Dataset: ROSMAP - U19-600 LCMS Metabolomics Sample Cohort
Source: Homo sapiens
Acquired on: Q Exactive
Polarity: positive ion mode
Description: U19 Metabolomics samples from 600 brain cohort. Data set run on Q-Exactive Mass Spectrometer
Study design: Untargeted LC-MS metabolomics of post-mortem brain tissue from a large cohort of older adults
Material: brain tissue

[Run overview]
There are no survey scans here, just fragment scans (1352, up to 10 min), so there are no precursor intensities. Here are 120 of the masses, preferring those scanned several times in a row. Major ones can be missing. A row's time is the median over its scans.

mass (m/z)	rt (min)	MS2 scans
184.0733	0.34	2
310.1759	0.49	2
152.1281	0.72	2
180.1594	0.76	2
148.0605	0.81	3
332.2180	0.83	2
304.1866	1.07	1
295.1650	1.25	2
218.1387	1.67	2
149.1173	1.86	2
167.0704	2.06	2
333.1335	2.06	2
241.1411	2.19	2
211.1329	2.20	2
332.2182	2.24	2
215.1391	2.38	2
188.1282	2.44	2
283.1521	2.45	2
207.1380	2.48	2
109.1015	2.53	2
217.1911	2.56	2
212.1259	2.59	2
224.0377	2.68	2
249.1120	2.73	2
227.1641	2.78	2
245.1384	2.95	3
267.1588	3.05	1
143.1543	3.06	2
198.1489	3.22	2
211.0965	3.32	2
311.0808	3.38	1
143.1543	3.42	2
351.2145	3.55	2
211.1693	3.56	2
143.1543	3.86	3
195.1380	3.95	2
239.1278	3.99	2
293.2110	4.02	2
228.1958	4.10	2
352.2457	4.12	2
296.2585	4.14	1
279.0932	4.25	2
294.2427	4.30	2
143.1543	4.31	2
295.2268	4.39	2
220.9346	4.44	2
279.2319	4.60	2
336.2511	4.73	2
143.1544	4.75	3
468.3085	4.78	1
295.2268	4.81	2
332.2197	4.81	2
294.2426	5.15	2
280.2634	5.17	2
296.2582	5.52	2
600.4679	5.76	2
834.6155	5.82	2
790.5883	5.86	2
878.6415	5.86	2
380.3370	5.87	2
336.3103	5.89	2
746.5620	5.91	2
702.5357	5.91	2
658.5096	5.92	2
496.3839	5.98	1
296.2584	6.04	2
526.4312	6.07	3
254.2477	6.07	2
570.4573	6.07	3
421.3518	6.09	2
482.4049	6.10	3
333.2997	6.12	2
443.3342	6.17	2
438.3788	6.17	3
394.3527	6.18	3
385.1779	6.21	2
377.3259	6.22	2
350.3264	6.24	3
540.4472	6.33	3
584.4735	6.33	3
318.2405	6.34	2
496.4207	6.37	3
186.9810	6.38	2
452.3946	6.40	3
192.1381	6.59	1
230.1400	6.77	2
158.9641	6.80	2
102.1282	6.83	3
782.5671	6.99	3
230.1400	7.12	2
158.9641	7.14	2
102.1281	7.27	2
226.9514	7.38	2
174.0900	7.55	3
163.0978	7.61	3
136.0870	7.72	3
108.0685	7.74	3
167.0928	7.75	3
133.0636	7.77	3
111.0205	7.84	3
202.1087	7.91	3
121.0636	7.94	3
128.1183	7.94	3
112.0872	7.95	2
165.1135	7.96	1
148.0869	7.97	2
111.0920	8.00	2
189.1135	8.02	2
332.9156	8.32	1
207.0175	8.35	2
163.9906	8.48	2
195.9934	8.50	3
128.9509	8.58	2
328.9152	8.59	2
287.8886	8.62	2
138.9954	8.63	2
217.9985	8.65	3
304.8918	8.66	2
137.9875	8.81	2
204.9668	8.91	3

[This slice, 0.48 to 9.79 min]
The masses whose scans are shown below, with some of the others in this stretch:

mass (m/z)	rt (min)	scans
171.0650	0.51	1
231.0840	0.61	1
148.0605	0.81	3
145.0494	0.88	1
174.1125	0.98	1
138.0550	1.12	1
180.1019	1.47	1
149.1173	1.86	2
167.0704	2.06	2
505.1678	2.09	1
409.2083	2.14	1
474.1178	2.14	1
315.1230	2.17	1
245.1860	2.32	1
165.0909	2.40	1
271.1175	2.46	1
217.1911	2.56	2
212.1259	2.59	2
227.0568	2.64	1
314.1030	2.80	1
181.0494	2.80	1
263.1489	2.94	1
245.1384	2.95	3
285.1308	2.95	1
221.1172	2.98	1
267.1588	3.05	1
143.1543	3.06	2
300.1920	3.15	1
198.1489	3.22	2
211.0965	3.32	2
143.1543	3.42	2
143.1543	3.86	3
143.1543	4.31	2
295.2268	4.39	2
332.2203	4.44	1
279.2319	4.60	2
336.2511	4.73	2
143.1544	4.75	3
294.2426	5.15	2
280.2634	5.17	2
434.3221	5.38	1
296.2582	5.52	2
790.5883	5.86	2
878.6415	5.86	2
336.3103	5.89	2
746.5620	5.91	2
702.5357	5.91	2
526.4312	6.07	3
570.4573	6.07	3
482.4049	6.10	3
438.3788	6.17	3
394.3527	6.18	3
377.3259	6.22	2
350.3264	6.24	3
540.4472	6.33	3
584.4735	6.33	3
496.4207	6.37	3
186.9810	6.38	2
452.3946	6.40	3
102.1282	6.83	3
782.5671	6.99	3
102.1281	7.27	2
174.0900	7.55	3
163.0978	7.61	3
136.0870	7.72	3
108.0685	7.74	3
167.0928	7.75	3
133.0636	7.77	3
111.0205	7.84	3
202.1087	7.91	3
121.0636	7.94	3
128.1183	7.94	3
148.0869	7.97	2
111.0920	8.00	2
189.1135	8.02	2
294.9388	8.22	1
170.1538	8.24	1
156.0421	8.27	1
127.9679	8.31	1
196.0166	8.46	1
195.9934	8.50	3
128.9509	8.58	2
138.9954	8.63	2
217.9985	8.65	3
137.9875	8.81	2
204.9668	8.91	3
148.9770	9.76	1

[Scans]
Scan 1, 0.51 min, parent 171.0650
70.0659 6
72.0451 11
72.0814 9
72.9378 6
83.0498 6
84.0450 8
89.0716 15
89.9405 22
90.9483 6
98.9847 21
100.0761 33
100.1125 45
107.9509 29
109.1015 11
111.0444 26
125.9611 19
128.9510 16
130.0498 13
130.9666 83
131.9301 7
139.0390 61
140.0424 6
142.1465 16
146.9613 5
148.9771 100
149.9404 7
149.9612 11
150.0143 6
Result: Likely formula C8H10O4 ([M+H]+, ion C8H11O4+). Some main peaks are unassigned, so the spectrum may be mixed.

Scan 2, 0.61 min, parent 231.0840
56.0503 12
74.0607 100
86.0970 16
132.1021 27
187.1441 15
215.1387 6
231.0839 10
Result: Not annotated.

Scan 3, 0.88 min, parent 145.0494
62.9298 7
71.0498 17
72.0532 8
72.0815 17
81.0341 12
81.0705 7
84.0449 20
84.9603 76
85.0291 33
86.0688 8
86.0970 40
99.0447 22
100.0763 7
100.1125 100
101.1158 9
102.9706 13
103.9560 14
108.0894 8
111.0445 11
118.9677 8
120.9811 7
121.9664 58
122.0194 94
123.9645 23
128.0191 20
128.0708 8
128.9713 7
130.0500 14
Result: Precursor loses CH2O2 to 99.0447, C2H4O2 to 85.0291, CH2O2 + H2O to 81.0341, C2H2O3 to 71.0498. Fragments with one fitting formula: 111.0445 C6H7O2+, 99.0447 C5H7O2+, 85.0291 C4H5O2+, 84.0449 C4H6NO+. Often a marker: 84.0449 (glutamate or glutamine fragment); isomers are possible.

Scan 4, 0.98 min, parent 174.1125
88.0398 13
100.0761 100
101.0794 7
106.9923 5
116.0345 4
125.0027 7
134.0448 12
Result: Likely formula C8H15NO3 ([M+H]+, ion C8H16NO3+).
Assigned peaks:
- 88.0398 = C3H6NO2+
- 100.0761 = C5H10NO+
- 116.0345 = C4H6NO3+

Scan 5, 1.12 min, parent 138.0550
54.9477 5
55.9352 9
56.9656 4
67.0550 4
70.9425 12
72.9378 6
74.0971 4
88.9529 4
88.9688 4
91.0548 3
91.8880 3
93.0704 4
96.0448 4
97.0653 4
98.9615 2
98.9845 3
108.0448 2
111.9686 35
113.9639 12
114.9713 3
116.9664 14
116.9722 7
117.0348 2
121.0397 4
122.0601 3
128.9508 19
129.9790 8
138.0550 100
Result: Best ion formula, uncertain: C7H8NO2+. The call may need more than this one scan.

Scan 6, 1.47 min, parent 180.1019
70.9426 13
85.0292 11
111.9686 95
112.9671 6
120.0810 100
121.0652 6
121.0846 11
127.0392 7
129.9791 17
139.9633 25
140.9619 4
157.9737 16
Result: [M+H]+ of C10H13NO2: Methyl l-phenylalaninate, COC(=O)C(N)Cc1ccccc1. Some main peaks are unassigned, so the spectrum may be mixed.

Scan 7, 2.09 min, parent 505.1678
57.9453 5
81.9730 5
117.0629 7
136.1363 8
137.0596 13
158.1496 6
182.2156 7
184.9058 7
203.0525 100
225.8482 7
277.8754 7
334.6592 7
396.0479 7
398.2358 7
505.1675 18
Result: Best ion formula, uncertain: C23H30NaO11+.
Candidates for C23H30O11 [M+Na]+, with the chance of each:
- Hovetrichoside A, COc1cc(C(CO)C(OC2OC(CO)C(O)C(O)C2O)c2ccc(O)c(OC)c2)ccc1O 0.14
- not listed 0.86
Assigned peaks:
- 137.0596 = C8H9O2+
- 203.0525 = C6H12NaO6+
- 505.1675 = C23H30NaO11+ precursor

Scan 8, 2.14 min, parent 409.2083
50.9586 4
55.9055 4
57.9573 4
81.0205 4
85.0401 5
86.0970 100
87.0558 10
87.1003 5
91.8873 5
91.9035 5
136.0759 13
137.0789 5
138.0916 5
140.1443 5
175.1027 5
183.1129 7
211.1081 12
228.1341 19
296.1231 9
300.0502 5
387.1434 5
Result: Best ion formula, uncertain: C19H29N4O6+.
Candidates for C19H28N4O6 [M+H]+, with the chance of each:
- Leu-Asn-Tyr, CC(C)CC(N)C(=O)NC(CC(N)=O)C(=O)NC(Cc1ccc(O)cc1)C(=O)O 0.10
- Leu-Tyr-Asn, CC(C)CC(N)C(=O)NC(Cc1ccc(O)cc1)C(=O)NC(CC(N)=O)C(=O)O 0.06
- Ile-Asn-Tyr, CCC(C)C(N)C(=O)NC(CC(N)=O)C(=O)NC(Cc1ccc(O)cc1)C(=O)O 0.06
- not listed 0.78
Assigned peaks:
- 85.0401 = C3H5N2O+
- 86.0970 = C5H12N+
- 87.0558 = C3H7N2O+
- 136.0759 = C8H10NO+
- 138.0916 = C8H12NO+
- 140.1443 = C9H18N+
- 183.1129 = C9H15N2O2+
- 211.1081 = C10H15N2O3+
- 228.1341 = C10H18N3O3+

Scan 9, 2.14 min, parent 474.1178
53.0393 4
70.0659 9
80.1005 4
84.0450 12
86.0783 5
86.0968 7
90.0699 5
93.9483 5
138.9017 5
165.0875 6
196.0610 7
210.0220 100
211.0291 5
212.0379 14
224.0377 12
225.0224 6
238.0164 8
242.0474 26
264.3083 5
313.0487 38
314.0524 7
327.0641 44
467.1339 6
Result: Best ion formula, uncertain: C18H24N3O10S+.
Assigned peaks:
- 53.0393 = C4H5+
- 70.0659 = C4H8N+
- 84.0450 = C4H6NO+
- 86.0968 = C5H12N+
- 165.0875 = C5H13N2O4+
- 196.0610 = C9H10NO4+
- 210.0220 = C9H8NO3S+
- 212.0379 = C9H10NO3S+
- 224.0377 = C10H10NO3S+
- 225.0224 = C10H9O4S+
- 238.0164 = C10H8NO4S+
- 313.0487 = C12H13N2O6S+

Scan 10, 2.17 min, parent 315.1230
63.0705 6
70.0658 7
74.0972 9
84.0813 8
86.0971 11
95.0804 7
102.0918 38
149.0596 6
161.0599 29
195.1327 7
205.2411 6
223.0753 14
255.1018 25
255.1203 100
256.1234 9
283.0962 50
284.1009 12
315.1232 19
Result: Precursor loses CH4O to 283.0962, C2H4O2 to 255.1018. Fragments with one fitting formula: 102.0918 C5H12NO+, 86.0971 C5H12N+, 84.0813 C5H10N+.

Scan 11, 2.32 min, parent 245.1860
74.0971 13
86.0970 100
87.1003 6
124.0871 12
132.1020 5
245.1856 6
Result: Tentatively Leucylleucine, CC(C)CC(N)C(=O)NC(CC(C)C)C(=O)O or a related isomer (C12H24N2O3, [M+H]+). Likely class: Carboxylic acids and derivatives.
Assigned peaks:
- 74.0971 = C4H12N+
- 86.0970 = C5H12N+
- 132.1020 = C6H14NO2+
- 245.1856 = C12H25N2O3+ precursor

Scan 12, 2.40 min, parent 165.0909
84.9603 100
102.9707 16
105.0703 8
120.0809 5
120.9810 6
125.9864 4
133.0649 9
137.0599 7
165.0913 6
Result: Composition C10H13O2+; not identified further. A better scan would help confirm this. Some main peaks are unassigned, so the spectrum may be mixed.

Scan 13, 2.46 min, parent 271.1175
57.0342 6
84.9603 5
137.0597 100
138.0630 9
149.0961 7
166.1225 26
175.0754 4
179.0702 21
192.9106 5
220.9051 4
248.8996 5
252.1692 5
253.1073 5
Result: Likely formula C13H18O6 ([M+H]+, ion C13H19O6+).
Assigned peaks:
- 57.0342 = C3H5O+
- 137.0597 = C8H9O2+
- 149.0961 = C10H13O+
- 175.0754 = C11H11O2+
- 179.0702 = C10H11O3+
- 253.1073 = C13H17O5+

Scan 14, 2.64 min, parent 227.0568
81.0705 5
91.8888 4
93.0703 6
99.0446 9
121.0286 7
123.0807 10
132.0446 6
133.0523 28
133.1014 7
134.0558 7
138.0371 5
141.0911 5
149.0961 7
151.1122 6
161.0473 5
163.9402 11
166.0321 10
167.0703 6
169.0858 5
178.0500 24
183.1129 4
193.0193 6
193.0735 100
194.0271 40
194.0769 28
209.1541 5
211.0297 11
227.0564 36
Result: Fragments with one fitting formula: 123.0807 C8H11O+, 99.0446 C5H7O2+, 93.0703 C7H9+, 81.0705 C6H9+.

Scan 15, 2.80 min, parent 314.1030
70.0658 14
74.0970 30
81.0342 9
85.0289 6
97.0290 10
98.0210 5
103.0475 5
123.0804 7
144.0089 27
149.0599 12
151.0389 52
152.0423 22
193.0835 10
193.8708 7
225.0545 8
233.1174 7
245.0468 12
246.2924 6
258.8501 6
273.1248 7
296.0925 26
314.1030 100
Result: Likely formula C12H21NO5S ([M+Na]+, ion C12H21NNaO5S+). Likely class: Carboxylic acids and derivatives. A better scan would help confirm this.
Assigned peaks:
- 70.0658 = C4H8N+
- 74.0970 = C4H12N+
- 81.0342 = C5H5O+
- 85.0289 = C4H5O2+
- 97.0290 = C5H5O2+
- 98.0210 = C2H5NNaO2+
- 123.0804 = C8H11O+
- 149.0599 = C9H9O2+
- 151.0389 = C8H7O3+
- 193.0835 = C9H14NaO3+
- 245.0468 = C8H14NaO5S+
- 296.0925 = C12H19NNaO4S+
- 314.1030 = C12H21NNaO5S+ precursor

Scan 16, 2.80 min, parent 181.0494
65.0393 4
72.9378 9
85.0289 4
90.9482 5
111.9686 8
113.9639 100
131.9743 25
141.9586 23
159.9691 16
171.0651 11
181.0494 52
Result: Composition C9H9O4+; not identified further. May be an in-source fragment. Some main peaks are unassigned, so the spectrum may be mixed.

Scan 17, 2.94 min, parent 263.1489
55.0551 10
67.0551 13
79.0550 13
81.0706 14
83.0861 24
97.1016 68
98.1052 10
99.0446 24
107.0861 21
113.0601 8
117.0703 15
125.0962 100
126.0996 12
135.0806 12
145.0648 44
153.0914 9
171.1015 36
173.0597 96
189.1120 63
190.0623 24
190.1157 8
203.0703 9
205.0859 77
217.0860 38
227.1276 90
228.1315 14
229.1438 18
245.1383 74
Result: Tentatively the lipid MG 9:1;O2 (C12H22O6, [M+H]+).
Assigned peaks:
- 55.0551 = C4H7+
- 67.0551 = C5H7+
- 79.0550 = C6H7+
- 81.0706 = C6H9+
- 83.0861 = C6H11+
- 97.1016 = C7H13+
- 99.0446 = C5H7O2+
- 107.0861 = C8H11+
- 113.0601 = C6H9O2+
- 117.0703 = C9H9+
- 125.0962 = C8H13O+
- 135.0806 = C9H11O+
- 145.0648 = C10H9O+
- 153.0914 = C9H13O2+
- 171.1015 = C9H15O3+
- 189.1120 = C9H17O4+
- 227.1276 = C12H19O4+
- 245.1383 = C12H21O5+

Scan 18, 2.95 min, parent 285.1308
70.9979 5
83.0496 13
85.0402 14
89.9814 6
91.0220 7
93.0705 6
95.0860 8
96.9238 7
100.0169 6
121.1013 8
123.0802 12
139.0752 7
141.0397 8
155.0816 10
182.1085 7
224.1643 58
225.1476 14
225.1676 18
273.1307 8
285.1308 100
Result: Elutes with scan 17, and together they fit one molecule, C12H22O6, as [M+H]+ there and [M+Na]+ here. That would make the ion C12H22NaO6+.

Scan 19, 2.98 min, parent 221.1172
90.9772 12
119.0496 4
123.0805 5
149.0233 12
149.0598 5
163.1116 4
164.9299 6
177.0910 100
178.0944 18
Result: Likely formula C13H16O3 ([M+H]+, ion C13H17O3+).
Assigned peaks:
- 119.0496 = C8H7O+
- 123.0805 = C8H11O+
- 149.0233 = C8H5O3+
- 149.0598 = C9H9O2+
- 163.1116 = C11H15O+
- 177.0910 = C11H13O2+

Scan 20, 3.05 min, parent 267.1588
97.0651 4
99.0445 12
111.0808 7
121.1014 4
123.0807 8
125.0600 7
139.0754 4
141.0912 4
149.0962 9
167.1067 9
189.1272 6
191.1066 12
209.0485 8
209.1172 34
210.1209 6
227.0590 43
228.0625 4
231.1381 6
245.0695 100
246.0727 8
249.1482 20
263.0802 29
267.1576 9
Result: Composition C15H23O4+; not identified further. Some main peaks are unassigned, so the spectrum may be mixed.

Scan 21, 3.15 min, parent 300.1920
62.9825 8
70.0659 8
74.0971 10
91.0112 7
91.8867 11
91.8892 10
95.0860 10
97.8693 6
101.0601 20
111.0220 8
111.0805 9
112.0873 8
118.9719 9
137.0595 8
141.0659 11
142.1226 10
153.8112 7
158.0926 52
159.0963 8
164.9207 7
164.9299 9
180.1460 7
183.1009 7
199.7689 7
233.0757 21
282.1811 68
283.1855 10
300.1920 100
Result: Likely formula C14H25N3O4 ([M+H]+, ion C14H26N3O4+). A better scan would help confirm this.
Assigned peaks:
- 70.0659 = C4H8N+
- 74.0971 = C4H12N+
- 95.0860 = C7H11+
- 101.0601 = C5H9O2+
- 111.0805 = C7H11O+
- 112.0873 = C5H10N3+
- 137.0595 = C8H9O2+
- 141.0659 = C6H9N2O2+
- 142.1226 = C8H16NO+
- 158.0926 = C6H12N3O2+
- 183.1009 = C8H13N3O2+•
- 282.1811 = C14H24N3O3+
- 300.1920 = C14H26N3O4+ precursor

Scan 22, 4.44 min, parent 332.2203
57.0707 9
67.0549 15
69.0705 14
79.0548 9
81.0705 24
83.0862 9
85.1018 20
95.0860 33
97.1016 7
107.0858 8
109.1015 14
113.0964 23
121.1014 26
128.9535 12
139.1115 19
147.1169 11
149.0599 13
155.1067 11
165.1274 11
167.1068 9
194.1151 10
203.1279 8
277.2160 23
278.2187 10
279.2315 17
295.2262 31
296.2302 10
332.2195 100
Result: Best ion formula, uncertain: C18H31NNaO3+. A better scan would help confirm this.
Assigned peaks:
- 57.0707 = C4H9+
- 67.0549 = C5H7+
- 69.0705 = C5H9+
- 79.0548 = C6H7+
- 81.0705 = C6H9+
- 83.0862 = C6H11+
- 85.1018 = C6H13+
- 95.0860 = C7H11+
- 97.1016 = C7H13+
- 107.0858 = C8H11+
- 109.1015 = C8H13+
- 113.0964 = C7H13O+
- 121.1014 = C9H13+
- 139.1115 = C9H15O+
- 147.1169 = C11H15+
- 149.0599 = C9H9O2+
- 155.1067 = C9H15O2+
- 165.1274 = C11H17O+
- 167.1068 = C10H15O2+
- 194.1151 = C9H17NNaO2+
- 277.2160 = C18H29O2+
- 279.2315 = C18H31O2+
- 332.2195 = C18H31NNaO3+ precursor

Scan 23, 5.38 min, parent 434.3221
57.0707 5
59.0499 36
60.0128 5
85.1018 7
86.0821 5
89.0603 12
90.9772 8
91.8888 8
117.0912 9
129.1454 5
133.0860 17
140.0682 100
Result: Fragments with one fitting formula: 133.0860 C6H13O3+, 117.0912 C6H13O2+, 89.0603 C4H9O2+. Often a marker: 133.0860 (polyethylene glycol unit); isomers are possible.

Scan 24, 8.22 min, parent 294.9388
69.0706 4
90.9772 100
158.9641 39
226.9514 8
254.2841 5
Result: Likely salt cluster ion.

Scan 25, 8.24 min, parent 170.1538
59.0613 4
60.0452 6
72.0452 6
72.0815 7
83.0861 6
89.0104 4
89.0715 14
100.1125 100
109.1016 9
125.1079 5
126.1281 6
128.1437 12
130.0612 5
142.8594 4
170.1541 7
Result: Likely formula C10H19NO ([M+H]+, ion C10H20NO+).
Assigned peaks:
- 60.0452 = C2H6NO+
- 72.0452 = C3H6NO+
- 72.0815 = C4H10N+
- 83.0861 = C6H11+
- 100.1125 = C6H14N+
- 109.1016 = C8H13+
- 126.1281 = C8H16N+
- 128.1437 = C8H18N+
- 170.1541 = C10H20NO+ precursor

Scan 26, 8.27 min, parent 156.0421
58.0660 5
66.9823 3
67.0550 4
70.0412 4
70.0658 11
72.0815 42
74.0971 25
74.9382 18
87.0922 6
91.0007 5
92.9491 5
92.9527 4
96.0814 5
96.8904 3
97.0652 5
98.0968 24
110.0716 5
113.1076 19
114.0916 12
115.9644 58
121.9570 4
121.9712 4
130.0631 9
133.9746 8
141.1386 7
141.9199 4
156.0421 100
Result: Likely inorganic or metal-containing ion. A better scan would help confirm this.

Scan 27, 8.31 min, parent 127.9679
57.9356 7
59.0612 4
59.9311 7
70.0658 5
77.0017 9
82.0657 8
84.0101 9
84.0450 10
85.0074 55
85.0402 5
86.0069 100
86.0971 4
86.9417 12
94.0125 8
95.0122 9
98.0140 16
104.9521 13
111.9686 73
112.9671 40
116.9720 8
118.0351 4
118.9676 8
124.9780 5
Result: No annotation.

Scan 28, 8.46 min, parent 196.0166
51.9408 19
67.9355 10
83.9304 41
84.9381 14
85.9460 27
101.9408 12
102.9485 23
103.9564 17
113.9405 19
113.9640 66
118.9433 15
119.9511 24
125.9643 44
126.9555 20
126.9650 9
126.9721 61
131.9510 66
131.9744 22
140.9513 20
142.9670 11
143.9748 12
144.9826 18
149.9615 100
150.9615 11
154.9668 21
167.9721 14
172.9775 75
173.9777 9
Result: Likely inorganic or metal-containing ion.

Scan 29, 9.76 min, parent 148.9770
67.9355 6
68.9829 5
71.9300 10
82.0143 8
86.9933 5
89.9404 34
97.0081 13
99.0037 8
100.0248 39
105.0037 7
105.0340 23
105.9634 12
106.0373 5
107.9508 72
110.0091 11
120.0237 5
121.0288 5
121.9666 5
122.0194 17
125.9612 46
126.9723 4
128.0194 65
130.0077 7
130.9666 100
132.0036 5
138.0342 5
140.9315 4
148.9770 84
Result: Likely inorganic or metal-containing ion.

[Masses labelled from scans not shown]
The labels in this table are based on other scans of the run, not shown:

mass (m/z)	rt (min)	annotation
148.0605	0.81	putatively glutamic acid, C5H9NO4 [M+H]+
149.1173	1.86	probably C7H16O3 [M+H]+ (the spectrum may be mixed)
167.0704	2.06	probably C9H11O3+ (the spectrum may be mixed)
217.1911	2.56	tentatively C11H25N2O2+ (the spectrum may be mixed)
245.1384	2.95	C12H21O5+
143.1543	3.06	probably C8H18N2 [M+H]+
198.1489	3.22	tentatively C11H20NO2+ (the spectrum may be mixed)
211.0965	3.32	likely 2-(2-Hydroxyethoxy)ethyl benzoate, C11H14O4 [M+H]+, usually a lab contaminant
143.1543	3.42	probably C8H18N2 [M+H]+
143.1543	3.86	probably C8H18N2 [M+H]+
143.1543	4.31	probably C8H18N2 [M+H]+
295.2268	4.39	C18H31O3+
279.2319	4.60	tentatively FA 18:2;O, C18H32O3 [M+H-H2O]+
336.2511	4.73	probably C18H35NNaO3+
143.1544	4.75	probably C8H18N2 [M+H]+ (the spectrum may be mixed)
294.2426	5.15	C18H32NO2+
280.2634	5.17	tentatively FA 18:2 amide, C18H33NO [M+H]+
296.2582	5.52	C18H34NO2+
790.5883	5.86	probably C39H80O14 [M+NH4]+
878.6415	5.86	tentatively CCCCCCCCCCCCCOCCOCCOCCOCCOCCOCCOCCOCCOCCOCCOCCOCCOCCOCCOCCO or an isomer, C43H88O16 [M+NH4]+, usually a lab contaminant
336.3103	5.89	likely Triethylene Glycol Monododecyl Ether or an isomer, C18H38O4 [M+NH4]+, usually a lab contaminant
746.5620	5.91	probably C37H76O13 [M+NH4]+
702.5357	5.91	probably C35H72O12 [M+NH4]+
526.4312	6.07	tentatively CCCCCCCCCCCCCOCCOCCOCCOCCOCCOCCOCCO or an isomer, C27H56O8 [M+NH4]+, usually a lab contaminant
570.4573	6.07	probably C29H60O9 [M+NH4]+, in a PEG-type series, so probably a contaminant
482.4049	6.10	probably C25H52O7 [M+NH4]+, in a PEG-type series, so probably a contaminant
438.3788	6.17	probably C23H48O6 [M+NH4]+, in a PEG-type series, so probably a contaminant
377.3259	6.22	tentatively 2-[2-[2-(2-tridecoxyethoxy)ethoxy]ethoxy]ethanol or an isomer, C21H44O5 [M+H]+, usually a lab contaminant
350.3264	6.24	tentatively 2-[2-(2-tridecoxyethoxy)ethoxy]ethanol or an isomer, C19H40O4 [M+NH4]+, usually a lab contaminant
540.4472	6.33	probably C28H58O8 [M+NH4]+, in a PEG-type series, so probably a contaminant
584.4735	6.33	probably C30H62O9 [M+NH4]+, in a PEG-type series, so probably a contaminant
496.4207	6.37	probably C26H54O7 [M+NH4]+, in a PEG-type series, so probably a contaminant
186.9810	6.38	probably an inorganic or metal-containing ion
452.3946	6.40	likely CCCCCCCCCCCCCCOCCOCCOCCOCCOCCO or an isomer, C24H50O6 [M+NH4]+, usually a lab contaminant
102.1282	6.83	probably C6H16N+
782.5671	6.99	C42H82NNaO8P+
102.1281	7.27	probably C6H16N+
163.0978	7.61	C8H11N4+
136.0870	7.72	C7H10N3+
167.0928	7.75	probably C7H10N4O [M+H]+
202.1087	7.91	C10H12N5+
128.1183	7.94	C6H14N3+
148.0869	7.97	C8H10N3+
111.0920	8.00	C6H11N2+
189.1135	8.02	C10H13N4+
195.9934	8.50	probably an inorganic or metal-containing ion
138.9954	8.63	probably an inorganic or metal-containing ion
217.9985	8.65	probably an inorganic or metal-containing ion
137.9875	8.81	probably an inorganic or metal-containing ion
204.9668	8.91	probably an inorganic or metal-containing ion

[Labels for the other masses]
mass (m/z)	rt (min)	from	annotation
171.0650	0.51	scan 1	probably C8H10O4 [M+H]+ (the spectrum may be mixed)
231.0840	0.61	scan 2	unassigned
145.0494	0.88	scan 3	unassigned
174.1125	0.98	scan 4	probably C8H15NO3 [M+H]+
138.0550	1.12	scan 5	tentatively C7H8NO2+
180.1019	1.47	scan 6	likely Methyl l-phenylalaninate, C10H13NO2 [M+H]+ (the spectrum may be mixed)
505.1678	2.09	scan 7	tentatively C23H30NaO11+
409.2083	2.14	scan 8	tentatively C19H29N4O6+
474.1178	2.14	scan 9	tentatively C18H24N3O10S+
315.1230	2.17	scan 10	unassigned
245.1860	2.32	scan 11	tentatively Leucylleucine or an isomer, C12H24N2O3 [M+H]+
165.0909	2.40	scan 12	probably C10H13O2+ (the spectrum may be mixed)
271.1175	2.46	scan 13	probably C13H18O6 [M+H]+
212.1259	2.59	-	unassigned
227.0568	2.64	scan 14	unassigned
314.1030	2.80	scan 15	probably C12H21NO5S [M+Na]+
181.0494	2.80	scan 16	probably C9H9O4+ (the spectrum may be mixed)
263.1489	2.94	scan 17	tentatively MG 9:1;O2, C12H22O6 [M+H]+
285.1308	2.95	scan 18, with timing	probably [M+Na]+ of the molecule that gives 263.1489 (tentatively MG 9:1;O2)
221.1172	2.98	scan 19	probably C13H16O3 [M+H]+
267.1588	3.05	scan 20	probably C15H23O4+ (the spectrum may be mixed)
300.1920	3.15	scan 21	probably C14H25N3O4 [M+H]+
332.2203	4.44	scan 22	tentatively C18H31NNaO3+
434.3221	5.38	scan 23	unassigned
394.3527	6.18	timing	probably [M+NH4]+ of the molecule that gives 377.3259 (C21H44O5), usually a lab contaminant
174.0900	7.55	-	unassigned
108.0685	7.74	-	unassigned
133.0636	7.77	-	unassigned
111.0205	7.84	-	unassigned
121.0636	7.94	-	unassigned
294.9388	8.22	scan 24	probably a salt cluster ion
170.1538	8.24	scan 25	probably C10H19NO [M+H]+
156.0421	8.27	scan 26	probably an inorganic or metal-containing ion
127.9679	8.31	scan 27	unassigned
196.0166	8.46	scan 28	probably an inorganic or metal-containing ion
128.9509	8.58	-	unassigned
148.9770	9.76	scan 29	probably an inorganic or metal-containing ion

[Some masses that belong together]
- At 2.94 min, 2 masses probably come from one molecule, tentatively MG 9:1;O2 (C12H22O6): 263.1489 [M+H]+ and 285.1308 [M+Na]+.
- At 6.22 min, 2 masses probably come from one molecule, tentatively 2-[2-[2-(2-tridecoxyethoxy)ethoxy]ethoxy]ethanol or an isomer (C21H44O5), usually a lab contaminant: 377.3259 [M+H]+ and 394.3527 [M+NH4]+.